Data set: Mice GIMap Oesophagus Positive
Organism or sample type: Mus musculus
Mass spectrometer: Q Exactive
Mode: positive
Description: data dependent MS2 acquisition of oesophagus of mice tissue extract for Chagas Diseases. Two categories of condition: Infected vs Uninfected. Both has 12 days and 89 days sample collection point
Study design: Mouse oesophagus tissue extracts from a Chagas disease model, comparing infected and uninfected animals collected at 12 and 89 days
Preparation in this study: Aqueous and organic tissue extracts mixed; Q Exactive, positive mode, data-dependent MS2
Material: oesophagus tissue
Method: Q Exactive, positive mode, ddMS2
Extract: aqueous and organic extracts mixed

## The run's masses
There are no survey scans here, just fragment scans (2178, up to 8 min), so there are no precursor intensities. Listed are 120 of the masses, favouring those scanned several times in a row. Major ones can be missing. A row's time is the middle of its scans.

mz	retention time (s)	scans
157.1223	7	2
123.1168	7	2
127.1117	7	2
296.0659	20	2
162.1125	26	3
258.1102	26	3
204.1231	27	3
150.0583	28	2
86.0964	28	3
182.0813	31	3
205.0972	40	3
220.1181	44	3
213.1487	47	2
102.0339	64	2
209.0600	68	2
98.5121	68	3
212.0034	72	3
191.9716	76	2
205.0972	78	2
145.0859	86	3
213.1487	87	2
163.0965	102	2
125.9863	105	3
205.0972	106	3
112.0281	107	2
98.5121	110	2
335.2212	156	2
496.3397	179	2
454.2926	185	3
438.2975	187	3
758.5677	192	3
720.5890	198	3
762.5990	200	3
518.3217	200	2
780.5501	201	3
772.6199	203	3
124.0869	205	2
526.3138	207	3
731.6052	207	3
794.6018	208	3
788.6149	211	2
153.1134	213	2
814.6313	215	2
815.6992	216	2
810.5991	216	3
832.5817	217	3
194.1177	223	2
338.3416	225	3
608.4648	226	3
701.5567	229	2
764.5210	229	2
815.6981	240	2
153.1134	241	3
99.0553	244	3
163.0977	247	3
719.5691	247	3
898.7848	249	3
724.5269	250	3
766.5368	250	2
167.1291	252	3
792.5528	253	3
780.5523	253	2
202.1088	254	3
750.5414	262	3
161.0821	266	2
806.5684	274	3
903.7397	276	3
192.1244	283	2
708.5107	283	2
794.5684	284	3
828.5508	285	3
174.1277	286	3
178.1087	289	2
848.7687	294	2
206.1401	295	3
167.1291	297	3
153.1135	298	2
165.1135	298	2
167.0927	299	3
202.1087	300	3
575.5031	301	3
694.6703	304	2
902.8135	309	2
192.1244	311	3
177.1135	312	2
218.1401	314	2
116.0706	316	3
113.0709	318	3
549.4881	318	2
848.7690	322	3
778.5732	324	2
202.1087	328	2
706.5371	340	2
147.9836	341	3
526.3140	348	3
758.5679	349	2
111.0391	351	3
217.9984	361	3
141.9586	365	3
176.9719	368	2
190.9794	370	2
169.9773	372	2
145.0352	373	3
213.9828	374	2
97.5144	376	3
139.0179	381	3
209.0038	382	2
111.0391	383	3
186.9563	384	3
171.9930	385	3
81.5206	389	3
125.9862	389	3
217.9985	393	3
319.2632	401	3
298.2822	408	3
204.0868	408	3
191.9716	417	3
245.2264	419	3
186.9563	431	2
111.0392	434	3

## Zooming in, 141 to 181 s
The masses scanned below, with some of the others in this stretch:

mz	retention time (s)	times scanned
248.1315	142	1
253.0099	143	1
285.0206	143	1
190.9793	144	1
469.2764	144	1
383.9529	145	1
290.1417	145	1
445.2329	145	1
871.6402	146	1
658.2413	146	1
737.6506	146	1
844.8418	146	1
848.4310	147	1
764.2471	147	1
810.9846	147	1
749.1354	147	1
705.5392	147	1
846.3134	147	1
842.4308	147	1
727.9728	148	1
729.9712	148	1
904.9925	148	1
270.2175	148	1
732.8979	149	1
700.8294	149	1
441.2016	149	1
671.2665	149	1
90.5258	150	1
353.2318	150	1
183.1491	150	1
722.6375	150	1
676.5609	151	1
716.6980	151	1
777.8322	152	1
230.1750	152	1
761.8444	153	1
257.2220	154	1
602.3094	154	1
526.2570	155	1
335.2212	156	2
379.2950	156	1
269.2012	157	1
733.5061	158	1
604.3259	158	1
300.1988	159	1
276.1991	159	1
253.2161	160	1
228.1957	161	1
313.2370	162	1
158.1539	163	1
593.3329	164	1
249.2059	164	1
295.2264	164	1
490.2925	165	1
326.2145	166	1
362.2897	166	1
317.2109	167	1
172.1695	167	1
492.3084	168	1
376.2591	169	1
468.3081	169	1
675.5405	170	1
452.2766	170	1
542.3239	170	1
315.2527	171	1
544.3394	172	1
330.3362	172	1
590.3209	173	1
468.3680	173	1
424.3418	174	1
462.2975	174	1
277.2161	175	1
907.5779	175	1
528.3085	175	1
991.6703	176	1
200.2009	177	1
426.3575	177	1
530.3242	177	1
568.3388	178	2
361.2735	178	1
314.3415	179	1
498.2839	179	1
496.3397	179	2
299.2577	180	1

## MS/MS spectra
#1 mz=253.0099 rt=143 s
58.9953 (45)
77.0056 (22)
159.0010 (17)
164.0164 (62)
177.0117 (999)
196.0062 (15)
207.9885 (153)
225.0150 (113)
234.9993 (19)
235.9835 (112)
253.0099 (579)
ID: [M+H]+ of C10H8N2O2S2; best candidate, uncertain: Oc1ccc2nc(C3=NC(O)CS3)sc2c1. Class: Benzothiazoles.
Peaks: m/z 58.9953 C2H3S+; m/z 164.0164 C8H6NOS+ (C2H3NOS lost); m/z 177.0117 C8H5N2OS+ (C2H4OS lost); m/z 207.9885 C9H6NOS2+ (CH3NO lost); m/z 225.0150 C9H9N2OS2+ (CO lost); m/z 235.9835 C10H6NO2S2+ (NH3 lost); m/z 253.0099 precursor
Chance of each structure for C10H8N2O2S2 [M+H]+: Oc1ccc2nc(C3=NC(O)CS3)sc2c1 (0.63); Oc1cccc2sc(C3=NC(O)CS3)nc12 (in silico) (0.03); not listed (0.34)

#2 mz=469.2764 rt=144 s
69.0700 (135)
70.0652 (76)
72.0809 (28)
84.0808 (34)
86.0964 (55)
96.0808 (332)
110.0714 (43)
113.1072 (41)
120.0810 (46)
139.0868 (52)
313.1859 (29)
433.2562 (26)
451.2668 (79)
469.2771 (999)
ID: [M+H]+ of C21H36N6O6; best candidate, uncertain: O=C(O)CCCCCNc1nc(NCCCCCC(=O)O)nc(NCCCCCC(=O)O)n1.
Peaks: m/z 69.0700 C5H9+; m/z 70.0652 C4H8N+; m/z 72.0809 C4H10N+; m/z 84.0808 C5H10N+; m/z 86.0964 C5H12N+; m/z 96.0808 C6H10N+; m/z 110.0714 C5H8N3+; m/z 113.1072 C6H13N2+; m/z 120.0810 C8H10N+; m/z 139.0868 C7H11N2O+; m/z 433.2562 C21H33N6O4+ (2 H2O lost); m/z 451.2668 C21H35N6O5+ (H2O lost); m/z 469.2771 precursor
Chance of each structure for C21H36N6O6 [M+H]+: O=C(O)CCCCCNc1nc(NCCCCCC(=O)O)nc(NCCCCCC(=O)O)n1 (0.63); CCC(CCNc1nc(NCCC(CC)C(=O)O)nc(NCCC(CC)C(=O)O)n1)C(=O)O (0.04); not listed (0.33)

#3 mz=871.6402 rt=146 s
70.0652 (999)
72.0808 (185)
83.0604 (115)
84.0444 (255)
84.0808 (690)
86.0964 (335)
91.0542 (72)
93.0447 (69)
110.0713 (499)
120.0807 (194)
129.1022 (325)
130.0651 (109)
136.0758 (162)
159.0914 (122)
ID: Fragments with one fitting formula: 159.0914 C10H11N2+, 136.0758 C8H10NO+, 130.0651 C9H8N+, 129.1022 C6H13N2O+, 120.0807 C8H10N+, 110.0713 C5H8N3+, 93.0447 C5H5N2+, 91.0542 C7H7+, 86.0964 C5H12N+, 84.0808 C5H10N+, 84.0444 C4H6NO+, 83.0604 C4H7N2+, 72.0808 C4H10N+, 70.0652 C4H8N+. Commonly read as 136.0758 (tyrosine immonium), 120.0807 (phenylalanine immonium), 110.0713 (histidine immonium), though other structures fit.

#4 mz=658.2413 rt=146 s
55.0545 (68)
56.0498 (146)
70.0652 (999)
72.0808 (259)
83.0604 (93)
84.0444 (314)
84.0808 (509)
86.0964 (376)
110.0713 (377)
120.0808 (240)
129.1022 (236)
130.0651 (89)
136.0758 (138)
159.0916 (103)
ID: Fragments with one fitting formula: 159.0916 C10H11N2+, 136.0758 C8H10NO+, 130.0651 C9H8N+, 129.1022 C6H13N2O+, 120.0808 C8H10N+, 110.0713 C5H8N3+, 86.0964 C5H12N+, 84.0808 C5H10N+, 84.0444 C4H6NO+, 83.0604 C4H7N2+, 72.0808 C4H10N+, 70.0652 C4H8N+, 56.0498 C3H6N+, 55.0545 C4H7+. Commonly read as 120.0808 (phenylalanine immonium), 110.0713 (histidine immonium), 86.0964 (leucine or isoleucine immonium), though other structures fit. Candidate ion formulas, none certain: C23H40N5O17+, score 0.25; C26H41N3NaO15+, score 0.09.

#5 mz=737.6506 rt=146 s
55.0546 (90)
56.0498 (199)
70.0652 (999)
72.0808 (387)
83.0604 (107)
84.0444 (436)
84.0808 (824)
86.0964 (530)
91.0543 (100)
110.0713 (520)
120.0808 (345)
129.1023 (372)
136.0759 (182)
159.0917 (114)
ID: Fragments with one fitting formula: 159.0917 C10H11N2+, 136.0759 C8H10NO+, 129.1023 C6H13N2O+, 120.0808 C8H10N+, 110.0713 C5H8N3+, 91.0543 C7H7+, 86.0964 C5H12N+, 84.0808 C5H10N+, 84.0444 C4H6NO+, 83.0604 C4H7N2+, 72.0808 C4H10N+, 70.0652 C4H8N+, 56.0498 C3H6N+, 55.0546 C4H7+. Commonly read as 136.0759 (tyrosine immonium), 120.0808 (phenylalanine immonium), 110.0713 (histidine immonium), though other structures fit. Candidate ion formulas, none certain: C43H85N4O5+, score 0.19.

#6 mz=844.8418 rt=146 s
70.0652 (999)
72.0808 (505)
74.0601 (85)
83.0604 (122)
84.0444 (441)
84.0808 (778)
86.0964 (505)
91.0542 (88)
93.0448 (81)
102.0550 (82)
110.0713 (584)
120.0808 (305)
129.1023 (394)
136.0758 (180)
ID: Fragments with one fitting formula: 136.0758 C8H10NO+, 129.1023 C6H13N2O+, 120.0808 C8H10N+, 110.0713 C5H8N3+, 102.0550 C4H8NO2+, 93.0448 C5H5N2+, 91.0542 C7H7+, 86.0964 C5H12N+, 84.0808 C5H10N+, 84.0444 C4H6NO+, 83.0604 C4H7N2+, 74.0601 C3H8NO+, 72.0808 C4H10N+, 70.0652 C4H8N+. Commonly read as 136.0758 (tyrosine immonium), 120.0808 (phenylalanine immonium), 110.0713 (histidine immonium), though other structures fit.

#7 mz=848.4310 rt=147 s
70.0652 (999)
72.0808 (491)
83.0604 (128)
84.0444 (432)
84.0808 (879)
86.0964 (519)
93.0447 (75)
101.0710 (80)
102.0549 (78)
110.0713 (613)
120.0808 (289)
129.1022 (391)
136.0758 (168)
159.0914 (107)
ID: Fragments with one fitting formula: 159.0914 C10H11N2+, 136.0758 C8H10NO+, 129.1022 C6H13N2O+, 120.0808 C8H10N+, 110.0713 C5H8N3+, 102.0549 C4H8NO2+, 101.0710 C4H9N2O+, 93.0447 C5H5N2+, 86.0964 C5H12N+, 84.0808 C5H10N+, 84.0444 C4H6NO+, 83.0604 C4H7N2+, 72.0808 C4H10N+, 70.0652 C4H8N+. Commonly read as 136.0758 (tyrosine immonium), 120.0808 (phenylalanine immonium), 110.0713 (histidine immonium), though other structures fit.

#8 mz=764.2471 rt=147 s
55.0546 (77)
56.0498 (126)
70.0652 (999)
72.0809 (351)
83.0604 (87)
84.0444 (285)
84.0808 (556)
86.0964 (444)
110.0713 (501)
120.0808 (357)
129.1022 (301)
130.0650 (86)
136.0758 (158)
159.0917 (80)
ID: Fragments with one fitting formula: 159.0917 C10H11N2+, 136.0758 C8H10NO+, 130.0650 C9H8N+, 129.1022 C6H13N2O+, 120.0808 C8H10N+, 110.0713 C5H8N3+, 86.0964 C5H12N+, 84.0808 C5H10N+, 84.0444 C4H6NO+, 83.0604 C4H7N2+, 72.0809 C4H10N+, 70.0652 C4H8N+, 56.0498 C3H6N+, 55.0546 C4H7+. Commonly read as 136.0758 (tyrosine immonium), 120.0808 (phenylalanine immonium), 110.0713 (histidine immonium), though other structures fit.

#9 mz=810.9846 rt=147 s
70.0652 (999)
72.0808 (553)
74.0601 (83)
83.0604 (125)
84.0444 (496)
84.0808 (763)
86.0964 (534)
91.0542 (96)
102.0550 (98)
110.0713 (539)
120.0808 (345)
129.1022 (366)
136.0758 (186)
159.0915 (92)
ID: Fragments with one fitting formula: 159.0915 C10H11N2+, 136.0758 C8H10NO+, 129.1022 C6H13N2O+, 120.0808 C8H10N+, 110.0713 C5H8N3+, 102.0550 C4H8NO2+, 91.0542 C7H7+, 86.0964 C5H12N+, 84.0808 C5H10N+, 84.0444 C4H6NO+, 83.0604 C4H7N2+, 74.0601 C3H8NO+, 72.0808 C4H10N+, 70.0652 C4H8N+. Commonly read as 136.0758 (tyrosine immonium), 120.0808 (phenylalanine immonium), 110.0713 (histidine immonium), though other structures fit.

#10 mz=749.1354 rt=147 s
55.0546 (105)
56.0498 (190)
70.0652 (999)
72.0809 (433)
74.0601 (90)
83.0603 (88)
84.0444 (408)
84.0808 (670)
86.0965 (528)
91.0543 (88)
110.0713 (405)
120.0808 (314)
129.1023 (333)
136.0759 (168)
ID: Fragments with one fitting formula: 136.0759 C8H10NO+, 129.1023 C6H13N2O+, 120.0808 C8H10N+, 110.0713 C5H8N3+, 91.0543 C7H7+, 86.0965 C5H12N+, 84.0808 C5H10N+, 84.0444 C4H6NO+, 83.0603 C4H7N2+, 74.0601 C3H8NO+, 72.0809 C4H10N+, 70.0652 C4H8N+, 56.0498 C3H6N+, 55.0546 C4H7+. Commonly read as 136.0759 (tyrosine immonium), 120.0808 (phenylalanine immonium), 110.0713 (histidine immonium), though other structures fit. Candidate ion formulas, none certain: C18H34N6O24P+, score 0.14.

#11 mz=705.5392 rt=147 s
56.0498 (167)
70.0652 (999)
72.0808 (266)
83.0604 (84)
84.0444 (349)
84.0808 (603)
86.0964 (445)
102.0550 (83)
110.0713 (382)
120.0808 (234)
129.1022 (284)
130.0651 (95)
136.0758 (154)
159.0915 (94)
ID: Fragments with one fitting formula: 159.0915 C10H11N2+, 136.0758 C8H10NO+, 130.0651 C9H8N+, 129.1022 C6H13N2O+, 120.0808 C8H10N+, 110.0713 C5H8N3+, 102.0550 C4H8NO2+, 86.0964 C5H12N+, 84.0808 C5H10N+, 84.0444 C4H6NO+, 83.0604 C4H7N2+, 72.0808 C4H10N+, 70.0652 C4H8N+, 56.0498 C3H6N+. Commonly read as 136.0758 (tyrosine immonium), 120.0808 (phenylalanine immonium), 110.0713 (histidine immonium), though other structures fit. Candidate ion formulas, none certain: C39H74N2NaO7+, score 0.11.

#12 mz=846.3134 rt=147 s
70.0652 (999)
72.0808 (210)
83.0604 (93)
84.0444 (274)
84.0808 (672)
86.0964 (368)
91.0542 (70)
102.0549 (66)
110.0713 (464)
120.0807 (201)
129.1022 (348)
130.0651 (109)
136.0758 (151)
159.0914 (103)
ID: Fragments with one fitting formula: 159.0914 C10H11N2+, 136.0758 C8H10NO+, 130.0651 C9H8N+, 129.1022 C6H13N2O+, 120.0807 C8H10N+, 110.0713 C5H8N3+, 102.0549 C4H8NO2+, 91.0542 C7H7+, 86.0964 C5H12N+, 84.0808 C5H10N+, 84.0444 C4H6NO+, 83.0604 C4H7N2+, 72.0808 C4H10N+, 70.0652 C4H8N+. Commonly read as 136.0758 (tyrosine immonium), 120.0807 (phenylalanine immonium), 110.0713 (histidine immonium), though other structures fit.

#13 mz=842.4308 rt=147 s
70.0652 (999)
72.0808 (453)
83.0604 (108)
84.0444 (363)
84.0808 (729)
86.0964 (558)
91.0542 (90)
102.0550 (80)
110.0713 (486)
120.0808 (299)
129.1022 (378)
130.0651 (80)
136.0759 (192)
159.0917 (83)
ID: Fragments with one fitting formula: 159.0917 C10H11N2+, 136.0759 C8H10NO+, 130.0651 C9H8N+, 129.1022 C6H13N2O+, 120.0808 C8H10N+, 110.0713 C5H8N3+, 102.0550 C4H8NO2+, 91.0542 C7H7+, 86.0964 C5H12N+, 84.0808 C5H10N+, 84.0444 C4H6NO+, 83.0604 C4H7N2+, 72.0808 C4H10N+, 70.0652 C4H8N+. Commonly read as 136.0759 (tyrosine immonium), 120.0808 (phenylalanine immonium), 110.0713 (histidine immonium), though other structures fit.

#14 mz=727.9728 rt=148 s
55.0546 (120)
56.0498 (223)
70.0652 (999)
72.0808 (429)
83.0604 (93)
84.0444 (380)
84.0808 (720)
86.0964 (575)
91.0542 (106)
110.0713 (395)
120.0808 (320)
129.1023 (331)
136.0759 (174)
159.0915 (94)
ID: Fragments with one fitting formula: 159.0915 C10H11N2+, 136.0759 C8H10NO+, 129.1023 C6H13N2O+, 120.0808 C8H10N+, 110.0713 C5H8N3+, 91.0542 C7H7+, 86.0964 C5H12N+, 84.0808 C5H10N+, 84.0444 C4H6NO+, 83.0604 C4H7N2+, 72.0808 C4H10N+, 70.0652 C4H8N+, 56.0498 C3H6N+, 55.0546 C4H7+. Commonly read as 136.0759 (tyrosine immonium), 120.0808 (phenylalanine immonium), 110.0713 (histidine immonium), though other structures fit.

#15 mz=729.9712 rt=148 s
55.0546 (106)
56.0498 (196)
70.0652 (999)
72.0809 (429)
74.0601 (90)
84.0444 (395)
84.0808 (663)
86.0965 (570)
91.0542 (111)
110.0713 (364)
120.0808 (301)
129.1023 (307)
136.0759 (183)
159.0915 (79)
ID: Fragments with one fitting formula: 159.0915 C10H11N2+, 136.0759 C8H10NO+, 129.1023 C6H13N2O+, 120.0808 C8H10N+, 110.0713 C5H8N3+, 91.0542 C7H7+, 86.0965 C5H12N+, 84.0808 C5H10N+, 84.0444 C4H6NO+, 74.0601 C3H8NO+, 72.0809 C4H10N+, 70.0652 C4H8N+, 56.0498 C3H6N+, 55.0546 C4H7+. Commonly read as 136.0759 (tyrosine immonium), 120.0808 (phenylalanine immonium), 110.0713 (histidine immonium), though other structures fit.

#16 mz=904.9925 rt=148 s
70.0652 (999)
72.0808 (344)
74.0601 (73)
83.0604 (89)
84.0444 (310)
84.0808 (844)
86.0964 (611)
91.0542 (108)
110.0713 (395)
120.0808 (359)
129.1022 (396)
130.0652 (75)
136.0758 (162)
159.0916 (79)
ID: Fragments with one fitting formula: 159.0916 C10H11N2+, 136.0758 C8H10NO+, 130.0652 C9H8N+, 129.1022 C6H13N2O+, 120.0808 C8H10N+, 110.0713 C5H8N3+, 91.0542 C7H7+, 86.0964 C5H12N+, 84.0808 C5H10N+, 84.0444 C4H6NO+, 83.0604 C4H7N2+, 74.0601 C3H8NO+, 72.0808 C4H10N+, 70.0652 C4H8N+. Commonly read as 136.0758 (tyrosine immonium), 120.0808 (phenylalanine immonium), 110.0713 (histidine immonium), though other structures fit.

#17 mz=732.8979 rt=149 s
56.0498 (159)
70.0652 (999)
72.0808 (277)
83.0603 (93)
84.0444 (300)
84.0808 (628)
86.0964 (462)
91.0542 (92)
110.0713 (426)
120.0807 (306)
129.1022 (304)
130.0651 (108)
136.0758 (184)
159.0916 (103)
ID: Fragments with one fitting formula: 159.0916 C10H11N2+, 136.0758 C8H10NO+, 130.0651 C9H8N+, 129.1022 C6H13N2O+, 120.0807 C8H10N+, 110.0713 C5H8N3+, 91.0542 C7H7+, 86.0964 C5H12N+, 84.0808 C5H10N+, 84.0444 C4H6NO+, 83.0603 C4H7N2+, 72.0808 C4H10N+, 70.0652 C4H8N+, 56.0498 C3H6N+. Commonly read as 136.0758 (tyrosine immonium), 120.0807 (phenylalanine immonium), 110.0713 (histidine immonium), though other structures fit.

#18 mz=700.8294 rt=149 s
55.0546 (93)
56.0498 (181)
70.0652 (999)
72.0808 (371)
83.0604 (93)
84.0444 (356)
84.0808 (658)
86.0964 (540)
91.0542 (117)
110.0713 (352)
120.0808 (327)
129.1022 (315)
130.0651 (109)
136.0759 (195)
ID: Fragments with one fitting formula: 136.0759 C8H10NO+, 130.0651 C9H8N+, 129.1022 C6H13N2O+, 120.0808 C8H10N+, 110.0713 C5H8N3+, 91.0542 C7H7+, 86.0964 C5H12N+, 84.0808 C5H10N+, 84.0444 C4H6NO+, 83.0604 C4H7N2+, 72.0808 C4H10N+, 70.0652 C4H8N+, 56.0498 C3H6N+, 55.0546 C4H7+. Commonly read as 136.0759 (tyrosine immonium), 120.0808 (phenylalanine immonium), 110.0713 (histidine immonium), though other structures fit.

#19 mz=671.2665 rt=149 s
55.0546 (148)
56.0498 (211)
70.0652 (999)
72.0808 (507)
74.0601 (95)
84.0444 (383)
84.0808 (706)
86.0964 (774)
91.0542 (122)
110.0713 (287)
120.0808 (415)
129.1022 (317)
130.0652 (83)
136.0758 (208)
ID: Fragments with one fitting formula: 136.0758 C8H10NO+, 130.0652 C9H8N+, 129.1022 C6H13N2O+, 120.0808 C8H10N+, 110.0713 C5H8N3+, 91.0542 C7H7+, 86.0964 C5H12N+, 84.0808 C5H10N+, 84.0444 C4H6NO+, 74.0601 C3H8NO+, 72.0808 C4H10N+, 70.0652 C4H8N+, 56.0498 C3H6N+, 55.0546 C4H7+. Commonly read as 136.0758 (tyrosine immonium), 120.0808 (phenylalanine immonium), 110.0713 (histidine immonium), though other structures fit. Candidate ion formulas, none certain: C31H39N6O11+, score 0.17; C30H43N2O15+, score 0.11.

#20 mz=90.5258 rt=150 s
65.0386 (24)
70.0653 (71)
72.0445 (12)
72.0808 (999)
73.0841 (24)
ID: Unknown.

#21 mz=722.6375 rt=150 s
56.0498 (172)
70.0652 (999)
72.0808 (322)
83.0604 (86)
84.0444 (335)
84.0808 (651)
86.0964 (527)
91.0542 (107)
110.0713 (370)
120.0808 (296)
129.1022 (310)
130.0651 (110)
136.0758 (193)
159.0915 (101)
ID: Fragments with one fitting formula: 159.0915 C10H11N2+, 136.0758 C8H10NO+, 130.0651 C9H8N+, 129.1022 C6H13N2O+, 120.0808 C8H10N+, 110.0713 C5H8N3+, 91.0542 C7H7+, 86.0964 C5H12N+, 84.0808 C5H10N+, 84.0444 C4H6NO+, 83.0604 C4H7N2+, 72.0808 C4H10N+, 70.0652 C4H8N+, 56.0498 C3H6N+. Commonly read as 136.0758 (tyrosine immonium), 120.0808 (phenylalanine immonium), 110.0713 (histidine immonium), though other structures fit.

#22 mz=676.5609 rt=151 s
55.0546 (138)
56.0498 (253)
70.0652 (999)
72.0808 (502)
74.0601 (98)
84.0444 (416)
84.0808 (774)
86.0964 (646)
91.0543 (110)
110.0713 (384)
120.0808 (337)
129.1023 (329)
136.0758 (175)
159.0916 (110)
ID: Fragments with one fitting formula: 159.0916 C10H11N2+, 136.0758 C8H10NO+, 129.1023 C6H13N2O+, 120.0808 C8H10N+, 110.0713 C5H8N3+, 91.0543 C7H7+, 86.0964 C5H12N+, 84.0808 C5H10N+, 84.0444 C4H6NO+, 74.0601 C3H8NO+, 72.0808 C4H10N+, 70.0652 C4H8N+, 56.0498 C3H6N+, 55.0546 C4H7+. Commonly read as 136.0758 (tyrosine immonium), 120.0808 (phenylalanine immonium), 110.0713 (histidine immonium), though other structures fit. Candidate ion formulas, none certain: C40H74N3O5+, score 0.18.

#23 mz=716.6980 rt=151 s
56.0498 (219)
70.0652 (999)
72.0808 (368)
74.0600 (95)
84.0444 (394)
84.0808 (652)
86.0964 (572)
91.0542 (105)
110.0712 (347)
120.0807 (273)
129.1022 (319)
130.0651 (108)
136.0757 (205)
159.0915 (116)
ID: Fragments with one fitting formula: 159.0915 C10H11N2+, 136.0757 C8H10NO+, 130.0651 C9H8N+, 129.1022 C6H13N2O+, 120.0807 C8H10N+, 110.0712 C5H8N3+, 91.0542 C7H7+, 86.0964 C5H12N+, 84.0808 C5H10N+, 84.0444 C4H6NO+, 74.0600 C3H8NO+, 72.0808 C4H10N+, 70.0652 C4H8N+, 56.0498 C3H6N+. Commonly read as 136.0757 (tyrosine immonium), 120.0807 (phenylalanine immonium), 110.0712 (histidine immonium), though other structures fit.

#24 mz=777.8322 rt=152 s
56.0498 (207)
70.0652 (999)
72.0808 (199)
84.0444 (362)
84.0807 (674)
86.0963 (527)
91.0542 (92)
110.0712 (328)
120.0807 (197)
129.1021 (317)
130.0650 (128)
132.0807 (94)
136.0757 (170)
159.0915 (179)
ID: Fragments with one fitting formula: 159.0915 C10H11N2+, 136.0757 C8H10NO+, 132.0807 C9H10N+, 130.0650 C9H8N+, 129.1021 C6H13N2O+, 120.0807 C8H10N+, 110.0712 C5H8N3+, 91.0542 C7H7+, 86.0963 C5H12N+, 84.0807 C5H10N+, 84.0444 C4H6NO+, 72.0808 C4H10N+, 70.0652 C4H8N+, 56.0498 C3H6N+. Commonly read as 159.0915 (tryptophan immonium), 136.0757 (tyrosine immonium), 120.0807 (phenylalanine immonium), though other structures fit.

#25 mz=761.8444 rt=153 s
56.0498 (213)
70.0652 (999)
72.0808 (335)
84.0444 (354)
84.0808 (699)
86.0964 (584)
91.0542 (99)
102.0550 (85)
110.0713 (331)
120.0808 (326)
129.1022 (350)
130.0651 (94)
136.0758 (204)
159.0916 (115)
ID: Fragments with one fitting formula: 159.0916 C10H11N2+, 136.0758 C8H10NO+, 130.0651 C9H8N+, 129.1022 C6H13N2O+, 120.0808 C8H10N+, 110.0713 C5H8N3+, 102.0550 C4H8NO2+, 91.0542 C7H7+, 86.0964 C5H12N+, 84.0808 C5H10N+, 84.0444 C4H6NO+, 72.0808 C4H10N+, 70.0652 C4H8N+, 56.0498 C3H6N+. Commonly read as 136.0758 (tyrosine immonium), 120.0808 (phenylalanine immonium), 110.0713 (histidine immonium), though other structures fit.

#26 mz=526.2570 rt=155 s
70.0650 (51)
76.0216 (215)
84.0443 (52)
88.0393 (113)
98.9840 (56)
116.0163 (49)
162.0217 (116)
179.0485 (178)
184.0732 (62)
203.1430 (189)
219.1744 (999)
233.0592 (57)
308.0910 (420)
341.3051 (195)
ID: Ion C25H40N3O7S+, likely [M+H]+ of C25H39N3O7S; structure open.
Peaks: m/z 70.0650 C4H8N+; m/z 76.0216 C2H6NS+; m/z 84.0443 C4H6NO+; m/z 88.0393 C3H6NO2+; m/z 116.0163 C4H6NOS+; m/z 162.0217 C5H8NO3S+; m/z 203.1430 C14H19O+; m/z 219.1744 C15H23O+; m/z 308.0910 C10H18N3O6S+

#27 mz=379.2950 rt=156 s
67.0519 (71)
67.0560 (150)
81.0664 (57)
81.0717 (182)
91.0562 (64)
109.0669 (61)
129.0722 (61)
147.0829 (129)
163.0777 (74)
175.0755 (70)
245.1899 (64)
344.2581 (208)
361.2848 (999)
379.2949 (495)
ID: Tentative composition C22H39N2O3+. This scan alone may not settle the call.
Peaks: m/z 175.0755 C11H11O2+; m/z 245.1899 C17H25O+; m/z 344.2581 C22H34NO2+ (H2O + NH3 lost); m/z 361.2848 C22H37N2O2+ (H2O lost); m/z 379.2949 precursor

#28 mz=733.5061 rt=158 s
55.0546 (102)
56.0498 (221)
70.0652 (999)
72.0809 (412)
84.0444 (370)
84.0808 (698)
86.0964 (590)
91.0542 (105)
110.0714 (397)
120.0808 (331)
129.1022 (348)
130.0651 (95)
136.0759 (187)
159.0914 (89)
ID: Fragments with one fitting formula: 159.0914 C10H11N2+, 136.0759 C8H10NO+, 130.0651 C9H8N+, 129.1022 C6H13N2O+, 120.0808 C8H10N+, 110.0714 C5H8N3+, 91.0542 C7H7+, 86.0964 C5H12N+, 84.0808 C5H10N+, 84.0444 C4H6NO+, 72.0809 C4H10N+, 70.0652 C4H8N+, 56.0498 C3H6N+, 55.0546 C4H7+. Commonly read as 136.0759 (tyrosine immonium), 120.0808 (phenylalanine immonium), 110.0714 (histidine immonium), though other structures fit. Candidate ion formulas, none certain: C35H69N6O10+, score 0.08.

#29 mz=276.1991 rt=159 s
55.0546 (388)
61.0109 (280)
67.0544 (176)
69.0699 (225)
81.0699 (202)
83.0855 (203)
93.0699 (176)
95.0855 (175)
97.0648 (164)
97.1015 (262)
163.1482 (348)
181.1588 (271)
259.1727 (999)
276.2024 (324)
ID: Tentative composition C14H30NO2S+.
Peaks: m/z 55.0546 C4H7+; m/z 61.0109 C2H5S+; m/z 67.0544 C5H7+; m/z 69.0699 C5H9+; m/z 81.0699 C6H9+; m/z 83.0855 C6H11+; m/z 93.0699 C7H9+; m/z 95.0855 C7H11+; m/z 97.0648 C6H9O+; m/z 97.1015 C7H13+; m/z 163.1482 C12H19+; m/z 181.1588 C12H21O+; m/z 259.1727 C14H27O2S+ (NH3 lost); m/z 276.2024 precursor
Chance of each structure for C14H26O2S [M+NH4]+: CCCCCCCCCC1CC(=O)OCCS1 (in silico) (0.16); not listed (0.84)

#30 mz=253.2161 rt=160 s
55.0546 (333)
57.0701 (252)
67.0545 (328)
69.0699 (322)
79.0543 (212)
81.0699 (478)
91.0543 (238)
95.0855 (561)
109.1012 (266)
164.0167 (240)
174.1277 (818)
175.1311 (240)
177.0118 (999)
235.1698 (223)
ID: Composition C16H29O2+; not identified further.
Peaks: m/z 55.0546 C4H7+; m/z 57.0701 C4H9+; m/z 67.0545 C5H7+; m/z 69.0699 C5H9+; m/z 79.0543 C6H7+; m/z 81.0699 C6H9+; m/z 91.0543 C7H7+; m/z 95.0855 C7H11+; m/z 109.1012 C8H13+

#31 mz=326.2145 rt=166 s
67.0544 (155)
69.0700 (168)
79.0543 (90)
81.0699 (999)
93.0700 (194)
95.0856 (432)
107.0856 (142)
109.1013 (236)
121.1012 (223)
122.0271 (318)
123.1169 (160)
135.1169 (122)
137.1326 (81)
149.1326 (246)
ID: [M+H]+ of C18H31NO2S, probably S-farnesylcysteine, CC(C)=CCCC(C)=CCCC(C)=CCSCC(N)C(=O)O. Class: Prenol lipids.
Peaks: m/z 67.0544 C5H7+; m/z 69.0700 C5H9+ (piece *CC=C(C)C); m/z 79.0543 C6H7+; m/z 81.0699 C6H9+; m/z 93.0700 C7H9+; m/z 95.0856 C7H11+; m/z 107.0856 C8H11+; m/z 109.1013 C8H13+; m/z 121.1012 C9H13+; m/z 122.0271 C3H8NO2S+; m/z 123.1169 C9H15+ (piece *C=C(C)CCC=C(C)C); m/z 135.1169 C10H15+; m/z 137.1326 C10H17+ (piece *CC=C(C)CCC=C(C)C); m/z 149.1326 C11H17+
Chance of each structure for C18H31NO2S [M+H]+: S-farnesylcysteine, CC(C)=CCCC(C)=CCCC(C)=CCSCC(N)C(=O)O (0.70); CC(C)=CCCC(C)=CCCC(C)=CCNC(CS)C(=O)O (0.08); not listed (0.22)

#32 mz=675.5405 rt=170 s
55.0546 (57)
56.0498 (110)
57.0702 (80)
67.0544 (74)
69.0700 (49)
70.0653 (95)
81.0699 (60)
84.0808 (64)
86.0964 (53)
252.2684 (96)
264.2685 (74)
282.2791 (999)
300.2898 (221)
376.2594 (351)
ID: Fragments with one fitting formula: 86.0964 C5H12N+, 84.0808 C5H10N+, 81.0699 C6H9+, 70.0653 C4H8N+, 67.0544 C5H7+, 57.0702 C4H9+, 56.0498 C3H6N+, 55.0546 C4H7+.

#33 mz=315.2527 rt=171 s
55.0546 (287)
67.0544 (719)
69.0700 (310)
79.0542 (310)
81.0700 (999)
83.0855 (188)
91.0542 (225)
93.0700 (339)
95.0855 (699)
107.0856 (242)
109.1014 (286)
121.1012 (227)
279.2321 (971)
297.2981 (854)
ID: Ion C18H35O4+, likely [M+H]+ of C18H34O4; structure open.
Peaks: m/z 55.0546 C4H7+; m/z 67.0544 C5H7+; m/z 69.0700 C5H9+; m/z 79.0542 C6H7+; m/z 81.0700 C6H9+; m/z 83.0855 C6H11+; m/z 91.0542 C7H7+; m/z 93.0700 C7H9+; m/z 95.0855 C7H11+; m/z 107.0856 C8H11+; m/z 109.1014 C8H13+; m/z 121.1012 C9H13+; m/z 279.2321 C18H31O2+ (2 H2O lost)

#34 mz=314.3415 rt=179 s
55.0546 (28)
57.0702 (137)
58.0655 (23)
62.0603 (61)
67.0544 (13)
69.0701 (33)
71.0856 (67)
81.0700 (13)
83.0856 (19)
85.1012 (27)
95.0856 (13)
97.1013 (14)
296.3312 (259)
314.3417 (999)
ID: Tentatively the lipid SPB 20:0;O (C20H43NO, [M+H]+).
Peaks: m/z 55.0546 C4H7+; m/z 57.0702 C4H9+; m/z 58.0655 C3H8N+; m/z 62.0603 C2H8NO+; m/z 67.0544 C5H7+; m/z 69.0701 C5H9+; m/z 71.0856 C5H11+; m/z 81.0700 C6H9+; m/z 83.0856 C6H11+; m/z 85.1012 C6H13+; m/z 95.0856 C7H11+; m/z 97.1013 C7H13+; m/z 296.3312 C20H42N+ (H2O lost); m/z 314.3417 precursor

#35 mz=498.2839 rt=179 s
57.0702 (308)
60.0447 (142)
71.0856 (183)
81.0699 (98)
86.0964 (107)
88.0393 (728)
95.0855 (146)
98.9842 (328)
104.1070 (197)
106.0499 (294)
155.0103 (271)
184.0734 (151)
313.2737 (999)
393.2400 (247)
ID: Tentatively the lipid LPS 16:0 (C22H44NO9P, [M+H]+).
Peaks: m/z 57.0702 C4H9+; m/z 60.0447 C2H6NO+; m/z 71.0856 C5H11+; m/z 81.0699 C6H9+; m/z 86.0964 C5H12N+; m/z 88.0393 C3H6NO2+; m/z 95.0855 C7H11+; m/z 98.9842 H4O4P+; m/z 104.1070 C5H14NO+; m/z 106.0499 C3H8NO3+; m/z 155.0103 C3H8O5P+; m/z 184.0734 C5H15NO4P+; m/z 313.2737 C19H37O3+; m/z 393.2400 C19H38O6P+

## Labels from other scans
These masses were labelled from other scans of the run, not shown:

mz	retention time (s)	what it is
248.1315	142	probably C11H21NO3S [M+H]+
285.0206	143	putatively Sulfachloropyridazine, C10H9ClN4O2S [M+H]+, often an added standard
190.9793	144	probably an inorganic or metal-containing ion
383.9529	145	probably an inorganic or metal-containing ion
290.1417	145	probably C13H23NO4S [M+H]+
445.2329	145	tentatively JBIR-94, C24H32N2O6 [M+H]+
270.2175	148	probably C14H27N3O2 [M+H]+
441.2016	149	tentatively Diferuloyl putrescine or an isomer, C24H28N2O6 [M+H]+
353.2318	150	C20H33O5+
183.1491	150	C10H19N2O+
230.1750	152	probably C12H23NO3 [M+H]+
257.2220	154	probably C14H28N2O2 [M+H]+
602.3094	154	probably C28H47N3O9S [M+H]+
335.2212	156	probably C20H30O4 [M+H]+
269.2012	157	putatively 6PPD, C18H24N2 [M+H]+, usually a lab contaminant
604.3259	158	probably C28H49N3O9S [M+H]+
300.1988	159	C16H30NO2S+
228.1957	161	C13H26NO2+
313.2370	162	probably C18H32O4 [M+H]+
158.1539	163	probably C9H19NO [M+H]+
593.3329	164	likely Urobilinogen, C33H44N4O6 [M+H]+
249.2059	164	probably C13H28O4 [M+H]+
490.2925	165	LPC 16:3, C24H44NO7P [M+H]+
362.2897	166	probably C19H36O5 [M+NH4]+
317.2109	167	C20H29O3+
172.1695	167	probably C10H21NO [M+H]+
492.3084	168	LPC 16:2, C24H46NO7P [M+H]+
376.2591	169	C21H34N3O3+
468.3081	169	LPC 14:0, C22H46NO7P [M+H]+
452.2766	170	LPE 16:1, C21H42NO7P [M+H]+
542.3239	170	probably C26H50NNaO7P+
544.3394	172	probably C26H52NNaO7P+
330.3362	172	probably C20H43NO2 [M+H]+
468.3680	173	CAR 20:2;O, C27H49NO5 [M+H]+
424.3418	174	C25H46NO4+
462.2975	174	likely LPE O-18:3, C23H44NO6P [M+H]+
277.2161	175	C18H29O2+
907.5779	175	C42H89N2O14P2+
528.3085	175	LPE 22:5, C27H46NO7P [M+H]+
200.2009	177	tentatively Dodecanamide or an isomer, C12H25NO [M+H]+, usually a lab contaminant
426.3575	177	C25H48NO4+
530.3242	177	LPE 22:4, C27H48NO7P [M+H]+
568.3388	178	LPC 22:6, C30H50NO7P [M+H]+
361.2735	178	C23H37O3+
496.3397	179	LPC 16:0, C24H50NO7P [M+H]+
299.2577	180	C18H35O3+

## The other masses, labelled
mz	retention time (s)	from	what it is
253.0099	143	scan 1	tentatively Oc1ccc2nc(C3=NC(O)CS3)sc2c1, C10H8N2O2S2 [M+H]+
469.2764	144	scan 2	tentatively O=C(O)CCCCCNc1nc(NCCCCCC(=O)O)nc(NCCCCCC(=O)O)n1, C21H36N6O6 [M+H]+, usually a lab contaminant
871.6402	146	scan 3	unlabelled
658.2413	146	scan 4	unlabelled
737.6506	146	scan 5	unlabelled
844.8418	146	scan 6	unlabelled
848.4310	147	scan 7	unlabelled
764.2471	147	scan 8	unlabelled
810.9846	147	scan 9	unlabelled
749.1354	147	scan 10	unlabelled
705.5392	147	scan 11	unlabelled
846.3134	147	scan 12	unlabelled
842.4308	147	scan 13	unlabelled
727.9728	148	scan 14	unlabelled
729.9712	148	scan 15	unlabelled
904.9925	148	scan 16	unlabelled
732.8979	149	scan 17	unlabelled
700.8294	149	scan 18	unlabelled
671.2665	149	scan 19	unlabelled
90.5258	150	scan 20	unlabelled
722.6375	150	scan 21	unlabelled
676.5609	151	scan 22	unlabelled
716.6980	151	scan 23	unlabelled
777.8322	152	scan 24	unlabelled
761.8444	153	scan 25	unlabelled
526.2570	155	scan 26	probably C25H39N3O7S [M+H]+
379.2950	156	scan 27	tentatively C22H39N2O3+
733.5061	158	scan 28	unlabelled
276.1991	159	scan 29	tentatively C14H30NO2S+
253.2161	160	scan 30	C16H29O2+
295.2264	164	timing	probably [M+H-H2O]+ of the molecule that gives 313.2370 (C18H32O4)
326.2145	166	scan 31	likely S-farnesylcysteine, C18H31NO2S [M+H]+
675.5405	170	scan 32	unlabelled
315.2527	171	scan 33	probably C18H34O4 [M+H]+
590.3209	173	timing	probably [M+Na]+ of the molecule that gives 568.3388 (LPC 22:6)
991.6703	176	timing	probably [2M+H]+ of the molecule that gives 496.3397 (LPC 16:0)
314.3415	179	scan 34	tentatively SPB 20:0;O, C20H43NO [M+H]+
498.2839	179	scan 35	tentatively LPS 16:0, C22H44NO9P [M+H]+

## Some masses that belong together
- At 162 s, 2 masses probably come from one molecule, C18H32O4: 313.2370 [M+H]+ and 295.2264 [M+H-H2O]+.
- At 178 s, 2 masses probably come from one molecule, LPC 22:6 (C30H50NO7P): 568.3388 [M+H]+ and 590.3209 [M+Na]+.
- At 179 s, 2 masses probably come from one molecule, LPC 16:0 (C24H50NO7P): 496.3397 [M+H]+ and 991.6703 [2M+H]+.